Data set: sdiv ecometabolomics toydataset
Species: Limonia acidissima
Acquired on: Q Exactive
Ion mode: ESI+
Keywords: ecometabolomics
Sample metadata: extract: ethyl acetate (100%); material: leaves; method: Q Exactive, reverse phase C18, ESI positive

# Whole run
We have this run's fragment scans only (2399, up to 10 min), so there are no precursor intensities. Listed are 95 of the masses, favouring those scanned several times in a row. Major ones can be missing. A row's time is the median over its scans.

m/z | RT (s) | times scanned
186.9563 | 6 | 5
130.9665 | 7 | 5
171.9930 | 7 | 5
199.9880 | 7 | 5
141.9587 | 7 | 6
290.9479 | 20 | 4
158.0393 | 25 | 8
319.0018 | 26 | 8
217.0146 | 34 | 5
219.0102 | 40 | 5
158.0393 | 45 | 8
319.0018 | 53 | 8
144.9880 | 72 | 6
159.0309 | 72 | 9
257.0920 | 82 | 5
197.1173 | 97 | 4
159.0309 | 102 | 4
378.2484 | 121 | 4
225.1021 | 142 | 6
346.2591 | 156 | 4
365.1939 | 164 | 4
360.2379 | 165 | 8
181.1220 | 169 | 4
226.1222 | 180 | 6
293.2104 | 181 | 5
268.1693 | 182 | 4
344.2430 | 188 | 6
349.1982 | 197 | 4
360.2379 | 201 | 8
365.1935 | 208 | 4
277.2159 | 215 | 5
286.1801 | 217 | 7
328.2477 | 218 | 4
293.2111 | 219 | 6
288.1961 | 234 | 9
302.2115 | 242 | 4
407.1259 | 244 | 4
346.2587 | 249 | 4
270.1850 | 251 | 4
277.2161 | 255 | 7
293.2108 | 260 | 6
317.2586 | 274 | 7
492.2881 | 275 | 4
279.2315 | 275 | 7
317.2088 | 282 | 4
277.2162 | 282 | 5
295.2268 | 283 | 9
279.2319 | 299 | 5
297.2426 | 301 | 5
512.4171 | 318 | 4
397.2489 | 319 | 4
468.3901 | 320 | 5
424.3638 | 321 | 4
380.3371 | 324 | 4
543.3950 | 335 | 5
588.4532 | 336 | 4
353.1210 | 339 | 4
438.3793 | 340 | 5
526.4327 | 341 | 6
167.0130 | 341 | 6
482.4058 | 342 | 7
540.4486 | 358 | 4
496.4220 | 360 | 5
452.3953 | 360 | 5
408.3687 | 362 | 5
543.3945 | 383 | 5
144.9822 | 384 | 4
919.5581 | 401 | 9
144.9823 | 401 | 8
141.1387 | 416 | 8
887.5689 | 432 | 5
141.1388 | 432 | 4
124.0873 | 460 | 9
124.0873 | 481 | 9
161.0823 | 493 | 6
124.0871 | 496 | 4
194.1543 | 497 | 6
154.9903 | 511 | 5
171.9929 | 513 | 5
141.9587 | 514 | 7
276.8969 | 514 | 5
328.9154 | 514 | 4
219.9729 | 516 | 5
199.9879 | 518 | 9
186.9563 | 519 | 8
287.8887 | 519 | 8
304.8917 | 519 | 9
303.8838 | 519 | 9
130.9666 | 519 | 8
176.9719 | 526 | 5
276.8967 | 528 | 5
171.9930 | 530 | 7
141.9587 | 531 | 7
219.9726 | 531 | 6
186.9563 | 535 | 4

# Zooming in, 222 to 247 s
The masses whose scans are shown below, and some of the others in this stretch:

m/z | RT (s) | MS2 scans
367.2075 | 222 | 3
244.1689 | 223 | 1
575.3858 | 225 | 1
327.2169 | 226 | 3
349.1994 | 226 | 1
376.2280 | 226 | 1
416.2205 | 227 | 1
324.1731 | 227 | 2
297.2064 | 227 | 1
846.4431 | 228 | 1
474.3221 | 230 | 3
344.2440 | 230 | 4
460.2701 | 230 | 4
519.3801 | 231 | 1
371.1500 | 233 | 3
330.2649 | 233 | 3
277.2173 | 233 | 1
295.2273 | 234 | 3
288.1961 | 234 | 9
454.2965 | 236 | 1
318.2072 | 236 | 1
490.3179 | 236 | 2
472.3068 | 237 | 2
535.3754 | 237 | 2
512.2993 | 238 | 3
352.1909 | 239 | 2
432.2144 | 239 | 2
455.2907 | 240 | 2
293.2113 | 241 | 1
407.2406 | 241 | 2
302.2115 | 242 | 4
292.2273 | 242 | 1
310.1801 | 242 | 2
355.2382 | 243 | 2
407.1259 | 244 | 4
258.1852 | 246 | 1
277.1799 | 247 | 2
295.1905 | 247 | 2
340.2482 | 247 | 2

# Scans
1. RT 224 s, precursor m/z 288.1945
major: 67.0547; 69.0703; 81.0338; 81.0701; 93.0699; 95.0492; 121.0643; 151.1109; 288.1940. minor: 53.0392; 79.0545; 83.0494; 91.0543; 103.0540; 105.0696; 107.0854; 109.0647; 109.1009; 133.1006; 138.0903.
[M+H]+, C18H25NO2, CCCCCC=CC=CC(=O)NCCc1ccc(O)cc1, N-[2-(4-hydroxyphenyl)ethyl]deca-2,4-dienamide [level 2]. Class: Benzenoids > Phenols.
Peak formulas, by exact mass: 53.0392 C4H5+; 67.0547 C5H7+; 69.0703 C5H9+; 79.0545 C6H7+; 81.0338 C5H5O+; 81.0701 C6H9+; 83.0494 C5H7O+; 91.0543 C7H7+ benzyl/tropylium; 93.0699 C7H9+; 95.0492 C6H7O+; 103.0540 C8H7+; 105.0696 C8H9+; 107.0854 C8H11+; 109.0647 C7H9O+; 109.1009 C8H13+; 121.0643 C8H9O+; 133.1006 C10H13+; 288.1940 C18H26NO2+ precursor

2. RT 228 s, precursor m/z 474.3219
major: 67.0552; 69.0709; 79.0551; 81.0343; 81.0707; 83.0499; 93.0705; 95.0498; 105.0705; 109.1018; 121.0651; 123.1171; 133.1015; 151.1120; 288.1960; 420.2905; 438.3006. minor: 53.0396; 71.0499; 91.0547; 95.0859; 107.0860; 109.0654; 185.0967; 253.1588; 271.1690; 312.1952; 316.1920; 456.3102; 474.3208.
Best ion formula, uncertain: C28H44NO5+.
Peak formulas, by exact mass: 53.0396 C4H5+; 67.0552 C5H7+; 69.0709 C5H9+; 79.0551 C6H7+; 81.0343 C5H5O+; 81.0707 C6H9+; 83.0499 C5H7O+; 91.0547 C7H7+; 93.0705 C7H9+; 95.0498 C6H7O+; 95.0859 C7H11+; 105.0705 C8H9+; 107.0860 C8H11+; 109.0654 C7H9O+; 109.1018 C8H13+; 121.0651 C8H9O+; 123.1171 C9H15+; 133.1015 C10H13+; 151.1120 C10H15O+; 185.0967 C13H13O+; 253.1588 C18H21O+; 271.1690 C18H23O2+; 288.1960 C18H26NO2+; 312.1952 C20H26NO2+; 316.1920 C19H26NO3+; 420.2905 C28H38NO2+ loss of 3 H2O; 438.3006 C28H40NO3+ loss of 2 H2O; 456.3102 C28H42NO4+ loss of H2O; 474.3208 C28H44NO5+ precursor

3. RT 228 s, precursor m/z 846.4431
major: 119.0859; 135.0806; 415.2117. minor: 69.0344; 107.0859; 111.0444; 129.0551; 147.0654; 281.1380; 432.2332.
By mass alone: 129.0551 C6H9O3+, 119.0859 C9H11+, 107.0859 C8H11+, 69.0344 C4H5O+.

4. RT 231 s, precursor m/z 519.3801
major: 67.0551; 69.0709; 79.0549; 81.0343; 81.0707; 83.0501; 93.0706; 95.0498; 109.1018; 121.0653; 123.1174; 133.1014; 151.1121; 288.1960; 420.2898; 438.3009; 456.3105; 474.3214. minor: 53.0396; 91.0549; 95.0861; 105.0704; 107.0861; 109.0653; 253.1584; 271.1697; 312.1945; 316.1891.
Ranked ion formulas (unconfirmed): C30H51N2O5+ 0.22. Mass differences fit C2H7N to 474.3214. By mass alone: 133.1014 C10H13+, 123.1174 C9H15+, 121.0653 C8H9O+, 109.1018 C8H13+, 109.0653 C7H9O+, 107.0861 C8H11+, 105.0704 C8H9+, 95.0498 C6H7O+, 93.0706 C7H9+, 91.0549 C7H7+, 83.0501 C5H7O+, 81.0707 C6H9+, 81.0343 C5H5O+, 79.0549 C6H7+, 69.0709 C5H9+, 67.0551 C5H7+, 53.0396 C4H5+.

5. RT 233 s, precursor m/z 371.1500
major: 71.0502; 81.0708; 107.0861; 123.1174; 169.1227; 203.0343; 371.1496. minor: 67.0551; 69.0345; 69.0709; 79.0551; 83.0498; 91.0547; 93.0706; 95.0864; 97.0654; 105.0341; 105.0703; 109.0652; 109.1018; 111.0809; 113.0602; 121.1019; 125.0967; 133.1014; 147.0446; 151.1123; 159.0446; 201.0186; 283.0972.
Likely formula C21H22O6 ([M+H]+, ion C21H23O6+). Likely class: Coumarins and derivatives.
Peak formulas, by exact mass: 69.0345 C4H5O+; 69.0709 C5H9+; 71.0502 C4H7O+; 79.0551 C6H7+; 81.0708 C6H9+; 93.0706 C7H9+; 95.0864 C7H11+; 107.0861 C8H11+; 109.1018 C8H13+; 123.1174 C9H15+; 125.0967 C8H13O+; 147.0446 C9H7O2+; 151.1123 C10H15O+; 159.0446 C10H7O2+; 169.1227 C10H17O2+; 203.0343 C11H7O4+; 283.0972 C17H15O4+ loss of C4H8O2; 371.1496 C21H23O6+ precursor

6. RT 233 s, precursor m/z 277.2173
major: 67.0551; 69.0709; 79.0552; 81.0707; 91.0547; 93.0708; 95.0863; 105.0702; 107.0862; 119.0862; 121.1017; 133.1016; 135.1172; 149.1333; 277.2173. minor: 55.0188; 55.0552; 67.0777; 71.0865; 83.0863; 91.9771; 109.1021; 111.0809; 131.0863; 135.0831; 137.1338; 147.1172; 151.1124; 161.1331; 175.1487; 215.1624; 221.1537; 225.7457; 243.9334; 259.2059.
Composition C18H29O2+; not identified further.
Peak formulas, by exact mass: 55.0188 C3H3O+; 55.0552 C4H7+; 67.0551 C5H7+; 69.0709 C5H9+; 71.0865 C5H11+; 79.0552 C6H7+; 81.0707 C6H9+; 83.0863 C6H11+; 91.0547 C7H7+; 93.0708 C7H9+; 95.0863 C7H11+; 105.0702 C8H9+; 107.0862 C8H11+; 109.1021 C8H13+; 111.0809 C7H11O+; 119.0862 C9H11+; 121.1017 C9H13+; 131.0863 C10H11+; 133.1016 C10H13+; 135.1172 C10H15+; 147.1172 C11H15+; 149.1333 C11H17+; 151.1124 C10H15O+; 161.1331 C12H17+; 175.1487 C13H19+; 221.1537 C14H21O2+ loss of C4H8; 259.2059 C18H27O+ loss of H2O; 277.2173 C18H29O2+ precursor

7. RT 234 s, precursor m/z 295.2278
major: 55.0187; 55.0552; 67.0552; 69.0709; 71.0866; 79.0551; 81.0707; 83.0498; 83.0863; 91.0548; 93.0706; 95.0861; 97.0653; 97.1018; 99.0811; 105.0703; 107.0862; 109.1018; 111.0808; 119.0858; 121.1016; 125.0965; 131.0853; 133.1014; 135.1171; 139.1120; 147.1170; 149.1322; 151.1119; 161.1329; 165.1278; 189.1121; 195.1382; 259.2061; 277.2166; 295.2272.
Composition C18H31O3+; not identified further.
Peak formulas, by exact mass: 55.0187 C3H3O+; 55.0552 C4H7+; 67.0552 C5H7+; 69.0709 C5H9+; 71.0866 C5H11+; 79.0551 C6H7+; 81.0707 C6H9+; 83.0498 C5H7O+; 83.0863 C6H11+; 91.0548 C7H7+; 93.0706 C7H9+; 95.0861 C7H11+; 97.0653 C6H9O+; 97.1018 C7H13+; 99.0811 C6H11O+; 105.0703 C8H9+; 107.0862 C8H11+; 109.1018 C8H13+; 111.0808 C7H11O+; 119.0858 C9H11+; 121.1016 C9H13+; 125.0965 C8H13O+; 131.0853 C10H11+; 133.1014 C10H13+; 135.1171 C10H15+; 139.1120 C9H15O+; 147.1170 C11H15+; 149.1322 C11H17+; 151.1119 C10H15O+; 161.1329 C12H17+; 165.1278 C11H17O+; 195.1382 C12H19O2+; 259.2061 C18H27O+ loss of 2 H2O; 277.2166 C18H29O2+ loss of H2O; 295.2272 C18H31O3+ precursor

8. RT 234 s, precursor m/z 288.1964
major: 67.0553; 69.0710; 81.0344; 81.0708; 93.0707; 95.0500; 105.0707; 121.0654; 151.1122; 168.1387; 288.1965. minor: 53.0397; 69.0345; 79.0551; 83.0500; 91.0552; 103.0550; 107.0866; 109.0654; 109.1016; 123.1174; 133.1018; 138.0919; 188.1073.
Composition C18H26NO2+; not identified further. Likely class: Phenols.
Peak formulas, by exact mass: 67.0553 C5H7+; 69.0710 C5H9+; 79.0551 C6H7+; 81.0344 C5H5O+; 81.0708 C6H9+; 83.0500 C5H7O+; 91.0552 C7H7+; 93.0707 C7H9+; 95.0500 C6H7O+; 103.0550 C8H7+; 105.0707 C8H9+; 109.0654 C7H9O+; 121.0654 C8H9O+; 123.1174 C9H15+; 133.1018 C10H13+; 151.1122 C10H15O+; 168.1387 C10H18NO+; 188.1073 C12H14NO+; 288.1965 C18H26NO2+ precursor

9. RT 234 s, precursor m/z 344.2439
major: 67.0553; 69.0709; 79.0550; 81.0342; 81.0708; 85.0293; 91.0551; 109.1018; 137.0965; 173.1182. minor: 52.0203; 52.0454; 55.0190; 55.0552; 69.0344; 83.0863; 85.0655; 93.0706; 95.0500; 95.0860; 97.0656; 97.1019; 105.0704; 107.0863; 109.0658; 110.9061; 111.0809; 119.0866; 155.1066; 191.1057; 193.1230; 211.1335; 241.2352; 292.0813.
Likely formula C18H30O5 ([M+NH4]+, ion C18H34NO5+).
Peak formulas, by exact mass: 55.0552 C4H7+; 67.0553 C5H7+; 69.0344 C4H5O+; 69.0709 C5H9+; 79.0550 C6H7+; 81.0342 C5H5O+; 81.0708 C6H9+; 83.0863 C6H11+; 85.0293 C4H5O2+; 85.0655 C5H9O+; 91.0551 C7H7+; 93.0706 C7H9+; 95.0500 C6H7O+; 95.0860 C7H11+; 97.0656 C6H9O+; 105.0704 C8H9+; 107.0863 C8H11+; 109.0658 C7H9O+; 109.1018 C8H13+; 111.0809 C7H11O+; 119.0866 C9H11+; 137.0965 C9H13O+; 155.1066 C9H15O2+; 173.1182 C9H17O3+; 211.1335 C12H19O3+

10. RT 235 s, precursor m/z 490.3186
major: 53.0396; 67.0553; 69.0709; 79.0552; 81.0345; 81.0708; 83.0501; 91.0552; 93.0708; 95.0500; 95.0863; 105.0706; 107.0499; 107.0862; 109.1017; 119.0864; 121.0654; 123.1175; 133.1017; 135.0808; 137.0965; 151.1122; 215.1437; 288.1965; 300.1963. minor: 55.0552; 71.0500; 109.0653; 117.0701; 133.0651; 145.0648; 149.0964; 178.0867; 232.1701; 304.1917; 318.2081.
Best ion formula, uncertain: C28H44NO6+. This ion alone may not settle the call.
Peak formulas, by exact mass: 53.0396 C4H5+; 55.0552 C4H7+; 67.0553 C5H7+; 69.0709 C5H9+; 71.0500 C4H7O+; 79.0552 C6H7+; 81.0345 C5H5O+; 81.0708 C6H9+; 83.0501 C5H7O+; 91.0552 C7H7+; 93.0708 C7H9+; 95.0500 C6H7O+; 95.0863 C7H11+; 105.0706 C8H9+; 107.0499 C7H7O+; 107.0862 C8H11+; 109.0653 C7H9O+; 109.1017 C8H13+; 117.0701 C9H9+; 119.0864 C9H11+; 121.0654 C8H9O+; 123.1175 C9H15+; 133.0651 C9H9O+; 133.1017 C10H13+; 135.0808 C9H11O+; 137.0965 C9H13O+; 145.0648 C10H9O+; 149.0964 C10H13O+; 151.1122 C10H15O+; 178.0867 C10H12NO2+; 215.1437 C15H19O+; 232.1701 C15H22NO+; 288.1965 C18H26NO2+; 300.1963 C19H26NO2+; 304.1917 C18H26NO3+; 318.2081 C19H28NO3+

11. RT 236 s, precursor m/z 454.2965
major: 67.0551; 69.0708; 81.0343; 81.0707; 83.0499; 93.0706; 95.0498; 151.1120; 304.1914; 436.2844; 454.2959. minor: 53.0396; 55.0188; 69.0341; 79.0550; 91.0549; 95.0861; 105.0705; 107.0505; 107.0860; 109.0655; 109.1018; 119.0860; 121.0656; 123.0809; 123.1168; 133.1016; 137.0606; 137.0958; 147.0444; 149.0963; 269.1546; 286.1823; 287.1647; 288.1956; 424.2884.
Best ion formula, uncertain: C28H40NO4+.
Peak formulas, by exact mass: 53.0396 C4H5+; 67.0551 C5H7+; 69.0708 C5H9+; 79.0550 C6H7+; 81.0343 C5H5O+; 81.0707 C6H9+; 83.0499 C5H7O+; 91.0549 C7H7+; 93.0706 C7H9+; 95.0498 C6H7O+; 105.0705 C8H9+; 107.0860 C8H11+; 109.0655 C7H9O+; 109.1018 C8H13+; 119.0860 C9H11+; 123.1168 C9H15+; 133.1016 C10H13+; 147.0444 C9H7O2+; 149.0963 C10H13O+; 151.1120 C10H15O+; 269.1546 C18H21O2+; 287.1647 C18H23O3+; 304.1914 C18H26NO3+; 436.2844 C28H38NO3+ loss of H2O; 454.2959 C28H40NO4+ precursor

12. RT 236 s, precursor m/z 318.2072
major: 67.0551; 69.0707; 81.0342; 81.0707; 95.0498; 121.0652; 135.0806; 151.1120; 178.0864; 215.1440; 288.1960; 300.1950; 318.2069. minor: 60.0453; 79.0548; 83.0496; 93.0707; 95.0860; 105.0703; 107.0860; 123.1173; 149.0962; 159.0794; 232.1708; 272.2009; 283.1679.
Composition C19H28NO3+; not identified further.
Peak formulas, by exact mass: 60.0453 C2H6NO+; 67.0551 C5H7+; 69.0707 C5H9+; 79.0548 C6H7+; 81.0342 C5H5O+; 81.0707 C6H9+; 83.0496 C5H7O+; 93.0707 C7H9+; 95.0498 C6H7O+; 95.0860 C7H11+; 105.0703 C8H9+; 121.0652 C8H9O+; 123.1173 C9H15+; 135.0806 C9H11O+; 149.0962 C10H13O+; 151.1120 C10H15O+; 178.0864 C10H12NO2+; 215.1440 C15H19O+; 232.1708 C15H22NO+ loss of C4H6O2; 288.1960 C18H26NO2+ loss of CH2O; 300.1950 C19H26NO2+ loss of H2O; 318.2069 C19H28NO3+ precursor

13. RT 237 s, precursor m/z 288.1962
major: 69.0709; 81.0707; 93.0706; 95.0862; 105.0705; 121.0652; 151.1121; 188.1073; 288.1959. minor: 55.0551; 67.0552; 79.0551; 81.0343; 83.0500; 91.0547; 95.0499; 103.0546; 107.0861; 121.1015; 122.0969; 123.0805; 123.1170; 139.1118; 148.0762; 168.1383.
Composition C18H26NO2+; not identified further. Likely class: Phenols.
Peak formulas, by exact mass: 67.0552 C5H7+; 69.0709 C5H9+; 79.0551 C6H7+; 81.0343 C5H5O+; 81.0707 C6H9+; 83.0500 C5H7O+; 93.0706 C7H9+; 95.0499 C6H7O+; 95.0862 C7H11+; 105.0705 C8H9+; 121.0652 C8H9O+; 121.1015 C9H13+; 122.0969 C8H12N+; 123.0805 C8H11O+; 123.1170 C9H15+; 148.0762 C9H10NO+; 151.1121 C10H15O+; 168.1383 C10H18NO+; 188.1073 C12H14NO+; 288.1959 C18H26NO2+ precursor

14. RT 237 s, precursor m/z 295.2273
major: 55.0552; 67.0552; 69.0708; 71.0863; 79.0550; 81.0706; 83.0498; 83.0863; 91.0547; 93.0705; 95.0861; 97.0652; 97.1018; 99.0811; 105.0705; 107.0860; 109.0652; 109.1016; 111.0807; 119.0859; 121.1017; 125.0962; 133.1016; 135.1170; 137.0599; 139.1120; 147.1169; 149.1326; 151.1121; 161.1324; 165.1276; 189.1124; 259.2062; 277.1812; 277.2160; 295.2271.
Composition C18H31O3+; not identified further.
Peak formulas, by exact mass: 55.0552 C4H7+; 67.0552 C5H7+; 69.0708 C5H9+; 71.0863 C5H11+; 79.0550 C6H7+; 81.0706 C6H9+; 83.0498 C5H7O+; 83.0863 C6H11+; 91.0547 C7H7+; 93.0705 C7H9+; 95.0861 C7H11+; 97.0652 C6H9O+; 97.1018 C7H13+; 99.0811 C6H11O+; 105.0705 C8H9+; 107.0860 C8H11+; 109.0652 C7H9O+; 109.1016 C8H13+; 111.0807 C7H11O+; 119.0859 C9H11+; 121.1017 C9H13+; 125.0962 C8H13O+; 133.1016 C10H13+; 135.1170 C10H15+; 137.0599 C8H9O2+; 139.1120 C9H15O+; 147.1169 C11H15+; 149.1326 C11H17+; 151.1121 C10H15O+; 161.1324 C12H17+; 165.1276 C11H17O+; 259.2062 C18H27O+ loss of 2 H2O; 277.2160 C18H29O2+ loss of H2O; 295.2271 C18H31O3+ precursor

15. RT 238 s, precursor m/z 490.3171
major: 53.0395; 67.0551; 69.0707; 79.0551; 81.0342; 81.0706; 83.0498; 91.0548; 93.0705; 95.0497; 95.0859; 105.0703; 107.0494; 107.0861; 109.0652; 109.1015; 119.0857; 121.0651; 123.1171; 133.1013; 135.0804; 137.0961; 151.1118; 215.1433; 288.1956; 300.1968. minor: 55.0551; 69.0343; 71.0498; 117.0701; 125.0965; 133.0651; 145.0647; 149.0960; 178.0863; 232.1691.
Best ion formula, uncertain: C28H44NO6+. This ion alone may not settle the call.
Peak formulas, by exact mass: 53.0395 C4H5+; 67.0551 C5H7+; 69.0707 C5H9+; 71.0498 C4H7O+; 79.0551 C6H7+; 81.0342 C5H5O+; 81.0706 C6H9+; 83.0498 C5H7O+; 91.0548 C7H7+; 93.0705 C7H9+; 95.0497 C6H7O+; 95.0859 C7H11+; 105.0703 C8H9+; 107.0494 C7H7O+; 107.0861 C8H11+; 109.0652 C7H9O+; 109.1015 C8H13+; 117.0701 C9H9+; 119.0857 C9H11+; 121.0651 C8H9O+; 123.1171 C9H15+; 125.0965 C8H13O+; 133.1013 C10H13+; 135.0804 C9H11O+; 137.0961 C9H13O+; 149.0960 C10H13O+; 151.1118 C10H15O+; 178.0863 C10H12NO2+; 215.1433 C15H19O+; 232.1691 C15H22NO+; 288.1956 C18H26NO2+; 300.1968 C19H26NO2+

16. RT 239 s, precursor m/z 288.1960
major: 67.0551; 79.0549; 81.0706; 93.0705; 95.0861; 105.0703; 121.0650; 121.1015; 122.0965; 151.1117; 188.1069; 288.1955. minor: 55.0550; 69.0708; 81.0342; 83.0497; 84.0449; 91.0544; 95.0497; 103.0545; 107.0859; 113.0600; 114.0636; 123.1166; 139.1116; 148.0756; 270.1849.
Composition C18H26NO2+; not identified further. Likely class: Phenols.
Peak formulas, by exact mass: 67.0551 C5H7+; 69.0708 C5H9+; 79.0549 C6H7+; 81.0342 C5H5O+; 81.0706 C6H9+; 83.0497 C5H7O+; 93.0705 C7H9+; 95.0497 C6H7O+; 95.0861 C7H11+; 105.0703 C8H9+; 121.0650 C8H9O+; 121.1015 C9H13+; 122.0965 C8H12N+; 123.1166 C9H15+; 148.0756 C9H10NO+; 151.1117 C10H15O+; 188.1069 C12H14NO+; 288.1955 C18H26NO2+ precursor

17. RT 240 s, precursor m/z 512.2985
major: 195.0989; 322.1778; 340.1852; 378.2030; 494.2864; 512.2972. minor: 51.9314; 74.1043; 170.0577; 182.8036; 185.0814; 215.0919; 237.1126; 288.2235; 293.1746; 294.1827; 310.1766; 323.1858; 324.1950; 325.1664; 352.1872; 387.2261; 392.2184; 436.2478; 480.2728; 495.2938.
Likely Borrelidin, CC1CC(C)CC(C)C(O)C(C#N)=CC=CCC(C2CCCC2C(=O)O)OC(=O)CC(O)C(C)C1 or a close isomer (C28H43NO6, [M+Na]+). Likely class: Macrolides and analogues.
Possible structures for C28H43NO6 [M+Na]+ (probability): Borrelidin, CC1CC(C)CC(C)C(O)C(C#N)=CC=CCC(C2CCCC2C(=O)O)OC(=O)CC(O)C(C)C1 (0.37); other (0.63)
Peak formulas, by exact mass: 170.0577 C9H9NNaO+; 195.0989 C9H16NaO3+; 237.1126 C13H17O4+; 294.1827 C18H25NNaO+; 310.1766 C18H25NNaO2+; 322.1778 C19H25NNaO2+; 323.1858 C18H27O5+; 352.1872 C20H27NNaO3+; 378.2030 C22H29NNaO3+; 494.2864 C28H41NNaO5+ loss of H2O; 495.2938 C28H42NNaO5+•; 512.2972 C28H43NNaO6+ precursor

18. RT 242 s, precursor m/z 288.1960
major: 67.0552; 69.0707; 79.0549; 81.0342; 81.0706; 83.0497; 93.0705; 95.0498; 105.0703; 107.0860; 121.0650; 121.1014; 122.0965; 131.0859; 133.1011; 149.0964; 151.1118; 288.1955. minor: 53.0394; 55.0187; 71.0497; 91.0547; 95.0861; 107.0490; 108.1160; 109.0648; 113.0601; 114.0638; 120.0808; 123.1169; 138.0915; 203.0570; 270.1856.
Composition C18H26NO2+; not identified further. Likely class: Phenols.
Peak formulas, by exact mass: 55.0187 C3H3O+; 67.0552 C5H7+; 69.0707 C5H9+; 79.0549 C6H7+; 81.0342 C5H5O+; 81.0706 C6H9+; 83.0497 C5H7O+; 91.0547 C7H7+; 93.0705 C7H9+; 95.0498 C6H7O+; 105.0703 C8H9+; 107.0860 C8H11+; 109.0648 C7H9O+; 113.0601 C6H9O2+; 121.0650 C8H9O+; 121.1014 C9H13+; 122.0965 C8H12N+; 131.0859 C10H11+; 133.1011 C10H13+; 138.0915 C8H12NO+; 149.0964 C10H13O+; 151.1118 C10H15O+; 270.1856 C18H24NO+ loss of H2O; 288.1955 C18H26NO2+ precursor

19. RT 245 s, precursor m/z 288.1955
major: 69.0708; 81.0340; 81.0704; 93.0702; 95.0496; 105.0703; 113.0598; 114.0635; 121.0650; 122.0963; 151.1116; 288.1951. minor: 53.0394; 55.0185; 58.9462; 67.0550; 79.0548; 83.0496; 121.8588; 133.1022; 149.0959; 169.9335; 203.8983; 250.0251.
Composition C18H26NO2+; not identified further. Likely class: Phenols.
Peak formulas, by exact mass: 53.0394 C4H5+; 55.0185 C3H3O+; 67.0550 C5H7+; 69.0708 C5H9+; 79.0548 C6H7+; 81.0340 C5H5O+; 81.0704 C6H9+; 83.0496 C5H7O+; 93.0702 C7H9+; 95.0496 C6H7O+; 105.0703 C8H9+; 113.0598 C6H9O2+; 121.0650 C8H9O+; 122.0963 C8H12N+; 133.1022 C10H13+; 149.0959 C10H13O+; 151.1116 C10H15O+; 288.1951 C18H26NO2+ precursor

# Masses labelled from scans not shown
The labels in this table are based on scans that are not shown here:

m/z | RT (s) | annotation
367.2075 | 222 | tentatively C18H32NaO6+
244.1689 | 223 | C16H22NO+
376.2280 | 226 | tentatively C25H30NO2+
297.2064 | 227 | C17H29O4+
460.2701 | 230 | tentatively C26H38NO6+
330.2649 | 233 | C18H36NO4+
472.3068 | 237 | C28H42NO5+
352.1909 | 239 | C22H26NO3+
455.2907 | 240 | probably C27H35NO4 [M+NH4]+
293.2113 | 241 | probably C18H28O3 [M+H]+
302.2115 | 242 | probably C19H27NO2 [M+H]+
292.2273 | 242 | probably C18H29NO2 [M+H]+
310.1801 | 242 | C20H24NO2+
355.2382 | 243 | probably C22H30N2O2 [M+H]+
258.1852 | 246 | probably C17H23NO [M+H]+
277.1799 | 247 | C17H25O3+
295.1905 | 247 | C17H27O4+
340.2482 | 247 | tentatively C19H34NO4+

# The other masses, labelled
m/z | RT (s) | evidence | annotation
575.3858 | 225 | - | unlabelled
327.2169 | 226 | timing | probably [M+H]+ of the molecule that gives 344.2440 (C18H30O5)
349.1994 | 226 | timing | probably [M+Na]+ of the molecule that gives 344.2440 (C18H30O5)
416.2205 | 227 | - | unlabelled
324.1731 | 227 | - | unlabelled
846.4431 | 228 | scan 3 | unlabelled
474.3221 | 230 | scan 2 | tentatively C28H44NO5+
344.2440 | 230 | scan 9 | probably C18H30O5 [M+NH4]+
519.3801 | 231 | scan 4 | unlabelled
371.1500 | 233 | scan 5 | probably C21H22O6 [M+H]+
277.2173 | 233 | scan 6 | C18H29O2+
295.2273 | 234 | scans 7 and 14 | C18H31O3+
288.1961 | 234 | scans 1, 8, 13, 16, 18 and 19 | putatively N-[2-(4-hydroxyphenyl)ethyl]deca-2,4-dienamide, C18H25NO2 [M+H]+
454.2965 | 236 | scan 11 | tentatively C28H40NO4+
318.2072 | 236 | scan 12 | C19H28NO3+
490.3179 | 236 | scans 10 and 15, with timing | probably [M+H]+ of the molecule that gives 512.2993 (likely Borrelidin or an isomer)
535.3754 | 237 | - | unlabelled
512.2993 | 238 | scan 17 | likely Borrelidin or an isomer, C28H43NO6 [M+Na]+
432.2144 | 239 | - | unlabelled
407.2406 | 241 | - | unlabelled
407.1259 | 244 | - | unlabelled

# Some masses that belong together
- At 230 s, 3 masses probably come from one molecule, C18H30O5: 344.2440 [M+NH4]+, 327.2169 [M+H]+ and 349.1994 [M+Na]+.
- At 238 s, 2 masses probably come from one molecule, likely Borrelidin or an isomer (C28H43NO6): 512.2993 [M+Na]+ and 490.3179 [M+H]+.